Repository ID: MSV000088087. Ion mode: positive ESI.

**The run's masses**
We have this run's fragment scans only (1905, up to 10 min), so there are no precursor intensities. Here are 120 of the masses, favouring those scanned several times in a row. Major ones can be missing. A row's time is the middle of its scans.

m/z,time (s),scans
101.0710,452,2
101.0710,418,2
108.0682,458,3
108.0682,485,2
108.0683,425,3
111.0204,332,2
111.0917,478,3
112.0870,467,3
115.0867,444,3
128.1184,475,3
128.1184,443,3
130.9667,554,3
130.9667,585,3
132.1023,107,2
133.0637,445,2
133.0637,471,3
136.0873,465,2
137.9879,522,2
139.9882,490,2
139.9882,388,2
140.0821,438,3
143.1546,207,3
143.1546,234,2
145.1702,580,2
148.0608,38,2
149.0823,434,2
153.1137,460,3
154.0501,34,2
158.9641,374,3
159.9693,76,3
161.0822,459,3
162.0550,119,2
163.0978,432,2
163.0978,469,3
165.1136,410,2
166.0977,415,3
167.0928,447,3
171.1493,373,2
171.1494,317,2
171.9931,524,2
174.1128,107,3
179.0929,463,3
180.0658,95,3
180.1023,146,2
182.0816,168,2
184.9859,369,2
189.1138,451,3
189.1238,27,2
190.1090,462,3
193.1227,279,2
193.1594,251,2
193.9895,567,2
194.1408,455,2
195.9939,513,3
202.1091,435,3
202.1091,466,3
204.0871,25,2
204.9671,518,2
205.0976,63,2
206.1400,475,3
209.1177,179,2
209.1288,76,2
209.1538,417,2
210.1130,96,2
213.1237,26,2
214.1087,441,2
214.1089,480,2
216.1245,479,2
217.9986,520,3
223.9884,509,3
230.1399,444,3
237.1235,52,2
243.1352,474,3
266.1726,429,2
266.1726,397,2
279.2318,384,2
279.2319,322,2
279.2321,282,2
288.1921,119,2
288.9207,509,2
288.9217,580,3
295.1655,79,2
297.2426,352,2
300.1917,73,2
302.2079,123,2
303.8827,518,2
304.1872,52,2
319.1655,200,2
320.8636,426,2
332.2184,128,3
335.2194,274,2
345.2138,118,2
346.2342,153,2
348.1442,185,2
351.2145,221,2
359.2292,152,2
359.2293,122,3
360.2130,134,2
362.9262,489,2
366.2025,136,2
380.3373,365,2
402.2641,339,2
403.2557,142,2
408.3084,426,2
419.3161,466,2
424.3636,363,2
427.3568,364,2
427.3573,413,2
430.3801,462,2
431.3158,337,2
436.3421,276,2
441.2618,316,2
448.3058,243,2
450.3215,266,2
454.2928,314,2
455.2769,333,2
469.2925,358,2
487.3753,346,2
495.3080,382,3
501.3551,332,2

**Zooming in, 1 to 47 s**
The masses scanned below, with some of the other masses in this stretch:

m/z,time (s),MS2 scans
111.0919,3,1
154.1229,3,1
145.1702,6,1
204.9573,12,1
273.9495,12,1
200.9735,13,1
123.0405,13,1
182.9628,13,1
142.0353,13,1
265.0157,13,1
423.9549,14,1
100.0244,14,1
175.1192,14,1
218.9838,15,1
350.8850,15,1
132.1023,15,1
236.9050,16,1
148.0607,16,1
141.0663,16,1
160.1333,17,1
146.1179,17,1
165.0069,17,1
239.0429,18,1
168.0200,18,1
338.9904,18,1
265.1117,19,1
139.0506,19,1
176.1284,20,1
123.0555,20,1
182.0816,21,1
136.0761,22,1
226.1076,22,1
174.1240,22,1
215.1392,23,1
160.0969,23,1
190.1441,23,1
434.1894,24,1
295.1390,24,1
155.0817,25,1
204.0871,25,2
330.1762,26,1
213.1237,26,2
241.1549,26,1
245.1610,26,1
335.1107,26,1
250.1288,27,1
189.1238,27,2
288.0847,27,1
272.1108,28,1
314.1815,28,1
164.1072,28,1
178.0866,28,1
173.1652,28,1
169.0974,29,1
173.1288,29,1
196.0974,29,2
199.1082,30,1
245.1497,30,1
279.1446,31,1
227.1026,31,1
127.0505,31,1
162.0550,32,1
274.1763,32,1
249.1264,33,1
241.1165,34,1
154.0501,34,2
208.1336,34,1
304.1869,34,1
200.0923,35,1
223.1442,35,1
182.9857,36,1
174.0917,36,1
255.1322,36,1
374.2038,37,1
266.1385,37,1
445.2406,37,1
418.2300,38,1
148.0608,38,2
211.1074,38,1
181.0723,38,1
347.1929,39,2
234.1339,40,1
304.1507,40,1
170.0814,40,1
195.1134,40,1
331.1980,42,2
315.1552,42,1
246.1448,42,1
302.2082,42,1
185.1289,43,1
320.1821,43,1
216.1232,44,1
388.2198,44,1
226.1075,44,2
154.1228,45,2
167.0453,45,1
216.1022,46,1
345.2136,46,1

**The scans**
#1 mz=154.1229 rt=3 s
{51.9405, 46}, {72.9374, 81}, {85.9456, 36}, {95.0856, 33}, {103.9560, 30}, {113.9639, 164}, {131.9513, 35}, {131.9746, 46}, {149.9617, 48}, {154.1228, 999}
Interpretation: Tentative composition C9H16NO+. This scan alone may not settle the call.

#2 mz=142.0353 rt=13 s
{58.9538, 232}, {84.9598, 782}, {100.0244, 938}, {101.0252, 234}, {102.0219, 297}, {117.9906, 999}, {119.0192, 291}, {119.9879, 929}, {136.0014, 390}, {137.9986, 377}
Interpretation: Neutral losses: C2H2O to 100.0244. Formula: undetermined. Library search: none.

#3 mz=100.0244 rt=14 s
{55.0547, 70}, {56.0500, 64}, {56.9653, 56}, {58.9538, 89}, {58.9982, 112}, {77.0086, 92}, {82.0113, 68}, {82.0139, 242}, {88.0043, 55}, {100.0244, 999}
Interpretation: Neutral losses: H2O to 82.0139. Formula: undetermined. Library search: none.

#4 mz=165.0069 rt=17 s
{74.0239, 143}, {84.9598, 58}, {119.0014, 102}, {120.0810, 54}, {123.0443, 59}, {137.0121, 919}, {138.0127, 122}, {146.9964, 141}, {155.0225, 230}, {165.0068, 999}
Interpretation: Composition C5H6KN2O2+; not identified further. Possibly formed in the source.
Assigned peaks:
- 74.0239 C2H4NO2+ (C3H2KN lost)
- 119.0014 C4H4KN2+ (CH2O2 lost)
- 137.0121 C4H6KN2O+ (CO lost)
- 146.9964 C5H4KN2O+ (H2O lost)
- 165.0068 precursor

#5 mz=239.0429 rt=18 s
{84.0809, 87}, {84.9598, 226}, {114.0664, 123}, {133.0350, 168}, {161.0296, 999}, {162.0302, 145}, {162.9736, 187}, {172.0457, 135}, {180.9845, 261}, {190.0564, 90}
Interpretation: Low-mass fragments fit 114.0664 C4H8N3O+, 84.0809 C5H10N+. Formula: undetermined. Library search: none.

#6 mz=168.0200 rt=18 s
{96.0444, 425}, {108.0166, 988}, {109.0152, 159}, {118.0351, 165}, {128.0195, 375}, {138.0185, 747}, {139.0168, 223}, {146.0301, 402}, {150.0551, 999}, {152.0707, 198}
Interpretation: Formula: undetermined. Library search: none.

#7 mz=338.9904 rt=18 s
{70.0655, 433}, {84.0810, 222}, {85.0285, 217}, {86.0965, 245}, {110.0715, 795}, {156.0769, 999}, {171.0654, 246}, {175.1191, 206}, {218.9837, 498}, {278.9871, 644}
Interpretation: Low-mass fragments fit 110.0715 C5H8N3+, 86.0965 C5H12N+, 85.0285 C4H5O2+, 84.0810 C5H10N+, 70.0655 C4H8N+. Commonly read as 110.0715 (histidine immonium), 86.0965 (leucine or isoleucine immonium), 84.0810 (lysine or pipecolate immonium), though other structures fit. Formula: undetermined. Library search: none.

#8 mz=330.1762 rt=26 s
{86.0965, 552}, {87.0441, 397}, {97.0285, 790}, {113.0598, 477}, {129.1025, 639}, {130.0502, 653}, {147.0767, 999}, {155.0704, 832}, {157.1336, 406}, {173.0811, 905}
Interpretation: Composition C12H28NO9+; not identified further.
Assigned peaks:
- 87.0441 C4H7O2+
- 97.0285 C5H5O2+
- 113.0598 C6H9O2+
- 155.0704 C8H11O3+
- 173.0811 C8H13O4+

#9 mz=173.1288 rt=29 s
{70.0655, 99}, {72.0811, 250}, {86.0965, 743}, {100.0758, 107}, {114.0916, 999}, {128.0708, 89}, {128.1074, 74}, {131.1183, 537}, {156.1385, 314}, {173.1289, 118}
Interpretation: Composition C8H17N2O2+; not identified further. Class: Carboxylic acids and derivatives. Possibly formed in the source.
Assigned peaks:
- 70.0655 C4H8N+
- 72.0811 C4H10N+
- 86.0965 C5H12N+ (C3H5NO2 lost)
- 100.0758 C5H10NO+ (C3H7NO lost)
- 114.0916 C6H12NO+ (C2H5NO lost)
- 128.0708 C6H10NO2+ (C2H7N lost)
- 128.1074 C7H14NO+ (CH3NO lost)
- 131.1183 C6H15N2O+ (C2H2O lost)
- 173.1289 precursor

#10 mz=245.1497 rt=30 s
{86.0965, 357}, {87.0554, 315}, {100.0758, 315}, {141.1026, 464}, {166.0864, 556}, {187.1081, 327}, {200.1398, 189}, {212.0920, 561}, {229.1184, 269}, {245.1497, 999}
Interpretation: Composition C11H21N2O4+; not identified further. Class: Carboxylic acids and derivatives.
Assigned peaks:
- 86.0965 C5H12N+
- 87.0554 C3H7N2O+
- 100.0758 C5H10NO+
- 141.1026 C7H13N2O+
- 166.0864 C9H12NO2+
- 187.1081 C8H15N2O3+ (C3H6O lost)
- 229.1184 C10H17N2O4+ (CH4 lost)
- 245.1497 precursor

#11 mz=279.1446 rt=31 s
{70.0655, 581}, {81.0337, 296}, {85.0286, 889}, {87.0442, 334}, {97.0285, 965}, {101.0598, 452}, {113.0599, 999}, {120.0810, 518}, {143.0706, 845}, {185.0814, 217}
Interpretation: Low-mass fragments fit 143.0706 C7H11O3+, 120.0810 C8H10N+, 113.0599 C6H9O2+, 101.0598 C5H9O2+, 87.0442 C4H7O2+, 85.0286 C4H5O2+, 70.0655 C4H8N+. Commonly read as 120.0810 (phenylalanine immonium), 70.0655 (proline immonium), though other structures fit. Formula: undetermined. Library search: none.

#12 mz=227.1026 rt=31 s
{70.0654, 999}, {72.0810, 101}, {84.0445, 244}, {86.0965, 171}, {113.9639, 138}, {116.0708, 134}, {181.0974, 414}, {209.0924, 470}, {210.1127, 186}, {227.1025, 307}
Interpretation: Likely Cyclo(Pro-Glu), O=C(O)CCC1NC(=O)C2CCCN2C1=O or a close isomer (C10H14N2O4, [M+H]+). Class: Carboxylic acids and derivatives.
Assigned peaks:
- 70.0654 C4H8N+
- 72.0810 C4H10N+
- 84.0445 C4H6NO+
- 86.0965 C5H12N+
- 116.0708 C5H10NO2+
- 181.0974 C9H13N2O2+ (CH2O2 lost)
- 209.0924 C10H13N2O3+ (H2O lost)
- 227.1025 precursor

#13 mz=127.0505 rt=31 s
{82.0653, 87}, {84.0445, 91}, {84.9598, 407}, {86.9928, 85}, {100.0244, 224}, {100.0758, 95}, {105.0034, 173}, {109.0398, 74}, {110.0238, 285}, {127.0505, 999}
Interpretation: Likely Thymine, Cc1cnc(O)nc1O (C5H6N2O2, [M+H]+).

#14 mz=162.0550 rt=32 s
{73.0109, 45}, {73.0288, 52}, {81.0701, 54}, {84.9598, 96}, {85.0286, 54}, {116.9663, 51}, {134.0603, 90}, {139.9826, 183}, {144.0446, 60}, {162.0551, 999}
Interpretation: Tentative composition C9H8NO2+.

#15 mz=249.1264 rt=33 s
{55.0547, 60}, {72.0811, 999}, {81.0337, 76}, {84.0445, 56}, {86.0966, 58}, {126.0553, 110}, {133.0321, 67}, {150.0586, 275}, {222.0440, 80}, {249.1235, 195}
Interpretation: [M+H]+ of C10H20N2O3S; a weak lead is met-val, CSCCC(N)C(=O)NC(C(=O)O)C(C)C or something close to it. Class: Carboxylic acids and derivatives. This scan alone may not settle the call.
Assigned peaks:
- 55.0547 C4H7+
- 72.0811 C4H10N+
- 81.0337 C5H5O+
- 84.0445 C4H6NO+
- 86.0966 C5H12N+
- 126.0553 C6H8NO2+
- 133.0321 C5H9O2S+
- 150.0586 C5H12NO2S+ (C5H9NO lost)

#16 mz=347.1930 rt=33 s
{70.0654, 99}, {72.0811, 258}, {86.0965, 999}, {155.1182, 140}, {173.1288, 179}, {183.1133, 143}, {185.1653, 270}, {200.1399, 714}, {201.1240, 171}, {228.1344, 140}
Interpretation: C14H27N4O6+; most likely C14H26N4O6 as [M+H]+. No structure assigned. Class: Polypeptides.
Assigned peaks:
- 70.0654 C4H8N+
- 72.0811 C4H10N+
- 86.0965 C5H12N+
- 155.1182 C8H15N2O+
- 173.1288 C8H17N2O2+
- 183.1133 C9H15N2O2+
- 185.1653 C10H21N2O+
- 200.1399 C9H18N3O2+
- 201.1240 C9H17N2O3+
- 228.1344 C10H18N3O3+

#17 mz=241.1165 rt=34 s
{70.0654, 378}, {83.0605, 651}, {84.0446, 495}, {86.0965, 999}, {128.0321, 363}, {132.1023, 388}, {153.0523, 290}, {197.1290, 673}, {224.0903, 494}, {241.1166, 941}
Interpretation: C9H18N2NaO4+; most likely C9H18N2O4 as [M+Na]+. No structure assigned. Class: Carboxylic acids and derivatives.
Assigned peaks:
- 70.0654 C4H8N+
- 83.0605 C4H7N2+
- 84.0446 C4H6NO+
- 86.0965 C5H12N+
- 128.0321 C3H7NNaO3+
- 132.1023 C6H14NO2+
- 153.0523 C6H10NaO3+ (C3H8N2O lost)
- 224.0903 C9H15NNaO4+ (NH3 lost)
- 241.1166 precursor

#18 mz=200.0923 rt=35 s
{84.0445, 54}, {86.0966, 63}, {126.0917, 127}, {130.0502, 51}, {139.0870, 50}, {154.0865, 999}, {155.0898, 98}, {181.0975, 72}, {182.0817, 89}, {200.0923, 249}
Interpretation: Tentative composition C9H14NO4+.
Assigned peaks:
- 84.0445 C4H6NO+
- 86.0966 C5H12N+
- 126.0917 C7H12NO+ (C2H2O3 lost)
- 130.0502 C5H8NO3+ (C4H6O lost)
- 154.0865 C8H12NO2+ (CH2O2 lost)
- 182.0817 C9H12NO3+ (H2O lost)
- 200.0923 precursor

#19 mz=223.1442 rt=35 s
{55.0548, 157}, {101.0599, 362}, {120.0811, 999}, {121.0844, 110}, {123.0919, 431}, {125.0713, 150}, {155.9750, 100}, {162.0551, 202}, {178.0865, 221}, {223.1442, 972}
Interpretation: Tentative composition C12H19N2O2+.
Assigned peaks:
- 55.0548 C4H7+
- 101.0599 C5H9O2+
- 120.0811 C8H10N+
- 123.0919 C7H11N2+
- 125.0713 C6H9N2O+ (C6H10O lost)
- 178.0865 C10H12NO2+ (C2H7N lost)
- 223.1442 precursor

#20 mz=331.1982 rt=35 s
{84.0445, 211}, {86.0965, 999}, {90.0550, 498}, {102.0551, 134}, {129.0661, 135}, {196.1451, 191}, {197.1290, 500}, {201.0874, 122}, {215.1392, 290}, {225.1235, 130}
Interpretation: C14H27N4O5+; most likely C14H26N4O5 as [M+H]+. No structure assigned.
Assigned peaks:
- 84.0445 C4H6NO+
- 86.0965 C5H12N+
- 90.0550 C3H8NO2+
- 102.0551 C4H8NO2+
- 129.0661 C5H9N2O2+
- 196.1451 C10H18N3O+
- 197.1290 C10H17N2O2+
- 201.0874 C8H13N2O4+
- 215.1392 C10H19N2O3+
- 225.1235 C11H17N2O3+
Candidates for C14H26N4O5 [M+H]+, with the chance of each:
- 23% Gln-Leu-Ala, CC(C)CC(NC(=O)C(N)CCC(N)=O)C(=O)NC(C)C(=O)O
- 3% Gln-Ile-Ala, CCC(C)C(NC(=O)C(N)CCC(N)=O)C(=O)NC(C)C(=O)O
- 74% other

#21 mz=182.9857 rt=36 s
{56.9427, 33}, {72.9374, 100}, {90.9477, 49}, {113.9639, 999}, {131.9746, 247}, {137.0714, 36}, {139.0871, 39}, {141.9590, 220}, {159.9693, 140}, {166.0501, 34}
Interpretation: Likely inorganic or metal-containing ion.

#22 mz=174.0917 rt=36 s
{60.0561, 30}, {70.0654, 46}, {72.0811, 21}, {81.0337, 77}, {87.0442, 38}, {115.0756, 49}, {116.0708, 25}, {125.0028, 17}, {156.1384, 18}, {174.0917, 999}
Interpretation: Composition C11H12NO+; not identified further. This scan alone may not settle the call.

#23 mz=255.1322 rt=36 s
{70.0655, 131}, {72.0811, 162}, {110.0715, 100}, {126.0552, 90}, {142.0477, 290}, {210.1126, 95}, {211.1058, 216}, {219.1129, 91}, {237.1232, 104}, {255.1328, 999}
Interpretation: C10H20N2NaO4+; most likely C10H20N2O4 as [M+Na]+. No structure assigned. Class: Carboxylic acids and derivatives. This scan alone may not settle the call.
Assigned peaks:
- 70.0655 C4H8N+
- 72.0811 C4H10N+
- 126.0552 C6H8NO2+
- 142.0477 C4H9NNaO3+
- 211.1058 C8H16N2NaO3+ (C2H4O lost)
- 255.1328 precursor

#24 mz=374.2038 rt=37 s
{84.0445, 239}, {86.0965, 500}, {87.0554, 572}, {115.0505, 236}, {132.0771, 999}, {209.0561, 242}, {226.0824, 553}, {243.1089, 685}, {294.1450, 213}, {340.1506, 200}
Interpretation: [M+H]+ of C15H27N5O6; a weak lead is Asn-Gln-Ile, CCC(C)C(NC(=O)C(CCC(N)=O)NC(=O)C(N)CC(N)=O)C(=O)O or something close to it. Class: Polypeptides.
Assigned peaks:
- 84.0445 C4H6NO+
- 86.0965 C5H12N+
- 87.0554 C3H7N2O+
- 115.0505 C4H7N2O2+
- 132.0771 C4H10N3O2+
- 226.0824 C9H12N3O4+
- 243.1089 C9H15N4O4+
- 294.1450 C14H20N3O4+
Candidates for C15H27N5O6 [M+H]+, with the chance of each:
- 20% Asn-Gln-Ile, CCC(C)C(NC(=O)C(CCC(N)=O)NC(=O)C(N)CC(N)=O)C(=O)O
- 11% Asn-Gln-Leu, CC(C)CC(NC(=O)C(CCC(N)=O)NC(=O)C(N)CC(N)=O)C(=O)O
- 69% other

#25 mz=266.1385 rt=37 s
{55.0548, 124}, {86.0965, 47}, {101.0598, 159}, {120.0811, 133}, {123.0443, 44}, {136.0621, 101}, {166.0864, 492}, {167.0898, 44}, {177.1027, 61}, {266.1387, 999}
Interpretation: Tentative composition C14H20NO4+.
Assigned peaks:
- 55.0548 C4H7+
- 86.0965 C5H12N+
- 101.0598 C5H9O2+
- 120.0811 C8H10N+
- 123.0443 C7H7O2+
- 166.0864 C9H12NO2+
- 266.1387 precursor

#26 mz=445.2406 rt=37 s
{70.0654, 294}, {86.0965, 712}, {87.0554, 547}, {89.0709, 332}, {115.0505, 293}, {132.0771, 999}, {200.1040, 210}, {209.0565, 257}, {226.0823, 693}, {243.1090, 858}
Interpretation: C18H33N6O7+; most likely C18H32N6O7 as [M+H]+. No structure assigned.
Assigned peaks:
- 70.0654 C4H8N+
- 86.0965 C5H12N+
- 87.0554 C3H7N2O+
- 89.0709 C3H9N2O+
- 115.0505 C4H7N2O2+
- 132.0771 C4H10N3O2+
- 200.1040 C8H14N3O3+
- 226.0823 C9H12N3O4+
- 243.1090 C9H15N4O4+

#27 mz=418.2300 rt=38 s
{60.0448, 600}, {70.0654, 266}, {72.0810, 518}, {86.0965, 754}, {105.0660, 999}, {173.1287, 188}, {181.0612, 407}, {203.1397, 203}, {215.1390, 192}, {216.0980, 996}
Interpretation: C17H32N5O7+; most likely C17H31N5O7 as [M+H]+. No structure assigned.
Assigned peaks:
- 60.0448 C2H6NO+
- 70.0654 C4H8N+
- 72.0810 C4H10N+
- 86.0965 C5H12N+
- 105.0660 C3H9N2O2+
- 173.1287 C8H17N2O2+
- 181.0612 C8H9N2O3+
- 203.1397 C9H19N2O3+
- 215.1390 C10H19N2O3+
- 216.0980 C8H14N3O4+
Candidates for C17H31N5O7 [M+H]+, with the chance of each:
- 15% CC(C)CC(NC(=O)C(CCC(N)=O)NC(=O)C(N)CO)C(=O)NC(C)C(=O)O (in silico)
- 85% other

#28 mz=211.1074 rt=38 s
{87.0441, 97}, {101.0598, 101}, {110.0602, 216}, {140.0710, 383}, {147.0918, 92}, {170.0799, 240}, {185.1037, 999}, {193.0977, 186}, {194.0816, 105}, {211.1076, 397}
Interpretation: Composition C10H15N2O3+; not identified further. This scan alone may not settle the call.

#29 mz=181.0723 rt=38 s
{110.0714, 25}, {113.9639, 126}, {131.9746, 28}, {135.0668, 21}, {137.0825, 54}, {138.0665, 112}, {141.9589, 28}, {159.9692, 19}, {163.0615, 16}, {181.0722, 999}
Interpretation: Composition C7H9N4O2+; not identified further. Class: Imidazopyrimidines.
Assigned peaks:
- 110.0714 C5H8N3+ (C2HNO2 lost)
- 135.0668 C6H7N4+ (CH2O2 lost)
- 137.0825 C6H9N4+ (CO2 lost)
- 138.0665 C6H8N3O+ (HNCO lost)
- 163.0615 C7H7N4O+ (H2O lost)
- 181.0722 precursor

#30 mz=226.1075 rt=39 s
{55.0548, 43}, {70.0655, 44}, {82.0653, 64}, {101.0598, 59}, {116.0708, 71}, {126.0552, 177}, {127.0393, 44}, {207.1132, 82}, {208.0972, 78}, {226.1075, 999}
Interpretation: C11H16NO4+; most likely C11H15NO4 as [M+H]+. No structure assigned.
Assigned peaks:
- 55.0548 C4H7+
- 70.0655 C4H8N+
- 82.0653 C5H8N+
- 101.0598 C5H9O2+
- 116.0708 C5H10NO2+
- 126.0552 C6H8NO2+
- 127.0393 C6H7O3+ (C5H9NO lost)
- 208.0972 C11H14NO3+ (H2O lost)
- 226.1075 precursor

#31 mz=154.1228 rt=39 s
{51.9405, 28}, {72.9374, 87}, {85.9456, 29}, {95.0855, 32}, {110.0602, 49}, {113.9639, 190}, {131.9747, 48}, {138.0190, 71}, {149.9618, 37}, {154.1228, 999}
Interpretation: Tentative composition C9H16NO+. This scan alone may not settle the call.

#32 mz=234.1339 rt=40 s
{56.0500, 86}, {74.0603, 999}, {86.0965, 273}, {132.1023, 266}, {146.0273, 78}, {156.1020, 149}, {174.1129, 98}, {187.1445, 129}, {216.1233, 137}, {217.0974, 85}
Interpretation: Level 3: related to the [M+H]+ ion of Thr-Ile, CCC(C)C(NC(=O)C(N)C(C)O)C(=O)O, with +O -HN (+0.9840 Da). (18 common, 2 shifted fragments) Formula C10H19NO5, [M+H]+. Treat the relationship as a lead only.
Assigned peaks:
- 56.0500 C3H6N+
- 74.0603 C3H8NO+
- 86.0965 C5H12N+
- 132.1023 C6H14NO2+
- 216.1233 C10H18NO4+ (H2O lost)

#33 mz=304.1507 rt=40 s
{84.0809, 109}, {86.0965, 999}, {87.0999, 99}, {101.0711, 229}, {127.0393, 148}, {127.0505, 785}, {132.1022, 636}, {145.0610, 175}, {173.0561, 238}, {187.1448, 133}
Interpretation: C12H22N3O6+; most likely C12H21N3O6 as [M+H]+. No structure assigned.
Assigned peaks:
- 84.0809 C5H10N+
- 86.0965 C5H12N+
- 101.0711 C4H9N2O+
- 127.0393 C6H7O3+
- 127.0505 C5H7N2O2+
- 132.1022 C6H14NO2+
- 145.0610 C5H9N2O3+
- 173.0561 C6H9N2O4+
- 187.1448 C9H19N2O2+
Candidates for C12H21N3O6 [M+H]+, with the chance of each:
- 14% Gly-Asp-Ile, CCC(C)C(NC(=O)C(CC(=O)O)NC(=O)CN)C(=O)O
- 7% Gly-Asp-Leu, CC(C)CC(NC(=O)C(CC(=O)O)NC(=O)CN)C(=O)O
- 4% Asp-Gly-Leu, CC(C)CC(NC(=O)CNC(=O)C(N)CC(=O)O)C(=O)O
- 75% other

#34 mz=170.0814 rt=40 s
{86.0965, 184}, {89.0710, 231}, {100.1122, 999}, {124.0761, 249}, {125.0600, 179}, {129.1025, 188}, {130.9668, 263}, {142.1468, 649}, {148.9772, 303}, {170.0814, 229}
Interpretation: Composition C8H12NO3+; not identified further. This scan alone may not settle the call. Some main peaks are unassigned, so the spectrum may be mixed.

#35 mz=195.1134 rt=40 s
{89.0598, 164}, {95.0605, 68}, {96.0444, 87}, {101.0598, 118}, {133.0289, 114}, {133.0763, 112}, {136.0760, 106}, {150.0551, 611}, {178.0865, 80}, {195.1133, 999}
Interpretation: Tentative composition C10H15N2O2+.
Assigned peaks:
- 95.0605 C5H7N2+
- 96.0444 C5H6NO+ (C5H9NO lost)
- 101.0598 C5H9O2+ (C5H6N2 lost)
- 133.0763 C8H9N2+ (C2H6O2 lost)
- 136.0760 C8H10NO+ (C2H5NO lost)
- 150.0551 C8H8NO2+ (C2H7N lost)
- 178.0865 C10H12NO2+ (NH3 lost)
- 195.1133 precursor

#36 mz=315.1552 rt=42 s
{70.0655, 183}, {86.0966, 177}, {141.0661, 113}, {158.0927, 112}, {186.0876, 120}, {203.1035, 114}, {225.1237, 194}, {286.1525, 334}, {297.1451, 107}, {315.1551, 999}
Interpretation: Tentative composition C14H23N2O6+.
Assigned peaks:
- 70.0655 C4H8N+
- 86.0966 C5H12N+
- 141.0661 C6H9N2O2+
- 203.1035 C8H15N2O4+
- 225.1237 C11H17N2O3+ (C3H6O3 lost)
- 286.1525 C13H22N2O5+•
- 297.1451 C14H21N2O5+ (H2O lost)
- 315.1551 precursor

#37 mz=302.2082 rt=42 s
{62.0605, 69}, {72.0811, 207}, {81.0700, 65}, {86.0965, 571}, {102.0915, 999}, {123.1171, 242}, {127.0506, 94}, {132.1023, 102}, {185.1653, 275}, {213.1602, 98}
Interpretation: Tentative composition C14H28N3O4+.
Assigned peaks:
- 62.0605 C2H8NO+
- 72.0811 C4H10N+
- 81.0700 C6H9+
- 86.0965 C5H12N+
- 102.0915 C5H12NO+
- 123.1171 C9H15+
- 127.0506 C5H7N2O2+
- 132.1023 C6H14NO2+
- 185.1653 C10H21N2O+
- 213.1602 C11H21N2O2+ (C3H7NO2 lost)
Candidates for C14H27N3O4 [M+H]+, with the chance of each:
- 8% Leu-Val-Ala, CC(C)CC(N)C(=O)NC(C(=O)NC(C)C(=O)O)C(C)C
- 8% Leu-Ala-Val, CC(C)CC(N)C(=O)NC(C)C(=O)NC(C(=O)O)C(C)C
- 6% Ile-Val-Ala, CCC(C)C(N)C(=O)NC(C(=O)NC(C)C(=O)O)C(C)C
- 6% Val-Leu-Ala, CC(C)CC(NC(=O)C(N)C(C)C)C(=O)NC(C)C(=O)O
- 6% Val-Ile-Ala, CCC(C)C(NC(=O)C(N)C(C)C)C(=O)NC(C)C(=O)O
- 66% other

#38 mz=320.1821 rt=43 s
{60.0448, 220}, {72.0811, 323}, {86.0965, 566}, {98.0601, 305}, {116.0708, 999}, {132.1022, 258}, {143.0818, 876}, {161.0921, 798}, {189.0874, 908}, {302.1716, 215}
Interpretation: C13H26N3O6+; most likely C13H25N3O6 as [M+H]+. No structure assigned. Class: Carboxylic acids and derivatives.
Assigned peaks:
- 60.0448 C2H6NO+
- 72.0811 C4H10N+
- 86.0965 C5H12N+
- 98.0601 C5H8NO+
- 116.0708 C5H10NO2+
- 132.1022 C6H14NO2+
- 143.0818 C6H11N2O2+
- 161.0921 C6H13N2O3+
- 189.0874 C7H13N2O4+
- 302.1716 C13H24N3O5+ (H2O lost)
Candidates for C13H25N3O6 [M+H]+, with the chance of each:
- 10% Ser-Thr-Ile, CCC(C)C(NC(=O)C(NC(=O)C(N)CO)C(C)O)C(=O)O
- 10% Ser-Thr-Leu, CC(C)CC(NC(=O)C(NC(=O)C(N)CO)C(C)O)C(=O)O
- 80% other

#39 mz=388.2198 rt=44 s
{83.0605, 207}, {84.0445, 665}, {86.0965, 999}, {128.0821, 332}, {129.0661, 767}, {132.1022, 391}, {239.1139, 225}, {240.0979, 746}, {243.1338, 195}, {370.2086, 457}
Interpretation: C16H30N5O6+; most likely C16H29N5O6 as [M+H]+. No structure assigned.
Assigned peaks:
- 83.0605 C4H7N2+
- 84.0445 C4H6NO+
- 86.0965 C5H12N+
- 128.0821 C5H10N3O+
- 129.0661 C5H9N2O2+
- 132.1022 C6H14NO2+
- 239.1139 C10H15N4O3+
- 240.0979 C10H14N3O4+
- 243.1338 C11H19N2O4+
- 370.2086 C16H28N5O5+ (H2O lost)
Candidates for C16H29N5O6 [M+H]+, with the chance of each:
- 28% Gln-Gln-Leu, CC(C)CC(NC(=O)C(CCC(N)=O)NC(=O)C(N)CCC(N)=O)C(=O)O
- 15% Gln-Gln-Ile, CCC(C)C(NC(=O)C(CCC(N)=O)NC(=O)C(N)CCC(N)=O)C(=O)O
- 57% other

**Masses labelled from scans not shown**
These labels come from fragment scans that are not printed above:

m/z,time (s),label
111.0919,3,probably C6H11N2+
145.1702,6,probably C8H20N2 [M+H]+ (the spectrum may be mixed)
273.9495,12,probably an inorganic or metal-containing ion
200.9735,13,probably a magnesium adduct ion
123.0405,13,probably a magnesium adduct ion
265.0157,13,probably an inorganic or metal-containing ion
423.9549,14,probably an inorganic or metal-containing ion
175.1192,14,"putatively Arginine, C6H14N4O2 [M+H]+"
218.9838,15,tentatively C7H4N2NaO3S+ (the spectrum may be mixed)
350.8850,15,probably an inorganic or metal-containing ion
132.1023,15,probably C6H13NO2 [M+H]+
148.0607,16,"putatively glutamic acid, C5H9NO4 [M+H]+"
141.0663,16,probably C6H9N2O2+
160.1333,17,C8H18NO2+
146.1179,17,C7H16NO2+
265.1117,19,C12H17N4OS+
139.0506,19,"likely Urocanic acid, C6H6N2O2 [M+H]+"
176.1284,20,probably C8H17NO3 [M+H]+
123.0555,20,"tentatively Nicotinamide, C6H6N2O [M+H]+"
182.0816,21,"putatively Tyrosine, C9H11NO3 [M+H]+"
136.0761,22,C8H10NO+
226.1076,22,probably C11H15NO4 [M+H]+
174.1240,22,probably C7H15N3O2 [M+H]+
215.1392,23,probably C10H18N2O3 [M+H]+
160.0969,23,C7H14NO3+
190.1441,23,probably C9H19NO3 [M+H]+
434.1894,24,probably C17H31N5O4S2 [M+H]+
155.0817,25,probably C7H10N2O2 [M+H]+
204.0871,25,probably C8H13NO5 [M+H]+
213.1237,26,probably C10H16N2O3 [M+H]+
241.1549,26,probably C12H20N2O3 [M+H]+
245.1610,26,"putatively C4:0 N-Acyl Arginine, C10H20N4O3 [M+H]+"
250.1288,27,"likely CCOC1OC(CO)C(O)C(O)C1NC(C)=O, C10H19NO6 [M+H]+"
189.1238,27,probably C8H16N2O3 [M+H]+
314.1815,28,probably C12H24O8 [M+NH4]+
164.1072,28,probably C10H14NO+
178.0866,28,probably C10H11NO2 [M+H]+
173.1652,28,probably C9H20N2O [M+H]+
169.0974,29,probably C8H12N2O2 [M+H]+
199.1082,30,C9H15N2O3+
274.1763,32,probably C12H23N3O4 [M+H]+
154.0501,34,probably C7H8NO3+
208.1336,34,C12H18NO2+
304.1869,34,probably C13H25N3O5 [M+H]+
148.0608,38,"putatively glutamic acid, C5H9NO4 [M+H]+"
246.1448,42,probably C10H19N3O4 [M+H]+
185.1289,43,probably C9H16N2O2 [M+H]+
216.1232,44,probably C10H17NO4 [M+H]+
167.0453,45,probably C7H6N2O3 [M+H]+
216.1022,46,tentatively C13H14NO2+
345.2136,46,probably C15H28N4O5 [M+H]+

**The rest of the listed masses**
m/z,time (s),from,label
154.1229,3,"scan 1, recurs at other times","tentatively C9H16NO+ (perhaps background, or a peak's tail)"
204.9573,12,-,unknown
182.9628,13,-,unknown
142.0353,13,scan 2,unknown
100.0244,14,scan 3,unknown
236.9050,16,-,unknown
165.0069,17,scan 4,probably C5H6KN2O2+
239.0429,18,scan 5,unknown
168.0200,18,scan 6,unknown
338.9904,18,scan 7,unknown
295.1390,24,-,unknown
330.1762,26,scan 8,C12H28NO9+
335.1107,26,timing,probably [M+K]+ of the molecule that gives 314.1815 (C12H24O8)
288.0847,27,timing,probably [M+K]+ of the molecule that gives 250.1288 (likely CCOC1OC(CO)C(O)C(O)C1NC(C)=O)
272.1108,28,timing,probably [M+Na]+ of the molecule that gives 250.1288 (likely CCOC1OC(CO)C(O)C(O)C1NC(C)=O)
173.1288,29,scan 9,C8H17N2O2+
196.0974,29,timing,probably [M+H-NH3]+ of the molecule that gives 213.1237 (C10H16N2O3)
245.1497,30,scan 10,C11H21N2O4+
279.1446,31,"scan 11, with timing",probably [M+H-H2O]+ of the molecule that gives 314.1815 (C12H24O8)
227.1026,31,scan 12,"likely Cyclo(Pro-Glu) or an isomer, C10H14N2O4 [M+H]+"
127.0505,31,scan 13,"likely Thymine, C5H6N2O2 [M+H]+"
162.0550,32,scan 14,tentatively C9H8NO2+
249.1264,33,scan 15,"tentatively met-val or an isomer, C10H20N2O3S [M+H]+"
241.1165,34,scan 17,probably C9H18N2O4 [M+Na]+
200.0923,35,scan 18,tentatively C9H14NO4+
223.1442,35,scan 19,tentatively C12H19N2O2+
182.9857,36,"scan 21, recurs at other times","probably an inorganic or metal-containing ion (perhaps background, or a peak's tail)"
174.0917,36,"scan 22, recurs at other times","probably C11H12NO+ (perhaps background, or a peak's tail)"
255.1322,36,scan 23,probably C10H20N2O4 [M+Na]+
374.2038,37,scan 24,"tentatively Asn-Gln-Ile or an isomer, C15H27N5O6 [M+H]+"
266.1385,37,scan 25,tentatively C14H20NO4+
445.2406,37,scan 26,probably C18H32N6O7 [M+H]+
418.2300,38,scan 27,probably C17H31N5O7 [M+H]+
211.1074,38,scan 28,probably C10H15N2O3+
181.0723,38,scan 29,C7H9N4O2+
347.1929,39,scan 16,probably C14H26N4O6 [M+H]+
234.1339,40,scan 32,probably C10H19NO5 [M+H]+
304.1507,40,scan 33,probably C12H21N3O6 [M+H]+
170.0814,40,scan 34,probably C8H12NO3+ (the spectrum may be mixed)
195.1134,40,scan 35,tentatively C10H15N2O2+
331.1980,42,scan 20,probably C14H26N4O5 [M+H]+
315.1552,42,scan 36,tentatively C14H23N2O6+
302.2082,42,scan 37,tentatively C14H28N3O4+
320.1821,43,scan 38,probably C13H25N3O6 [M+H]+
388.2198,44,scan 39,probably C16H29N5O6 [M+H]+
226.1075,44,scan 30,probably C11H15NO4 [M+H]+
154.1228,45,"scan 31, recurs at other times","tentatively C9H16NO+ (perhaps background, or a peak's tail)"

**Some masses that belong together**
- At 26 s, 2 masses probably come from one molecule, C10H16N2O3: 213.1237 [M+H]+ and 196.0974 [M+H-NH3]+.
- At 27 s, 3 masses probably come from one molecule, likely CCOC1OC(CO)C(O)C(O)C1NC(C)=O (C10H19NO6): 250.1288 [M+H]+, 272.1108 [M+Na]+ and 288.0847 [M+K]+.
- At 28 s, 3 masses probably come from one molecule, C12H24O8: 314.1815 [M+NH4]+, 335.1107 [M+K]+ and 279.1446 [M+H-H2O]+.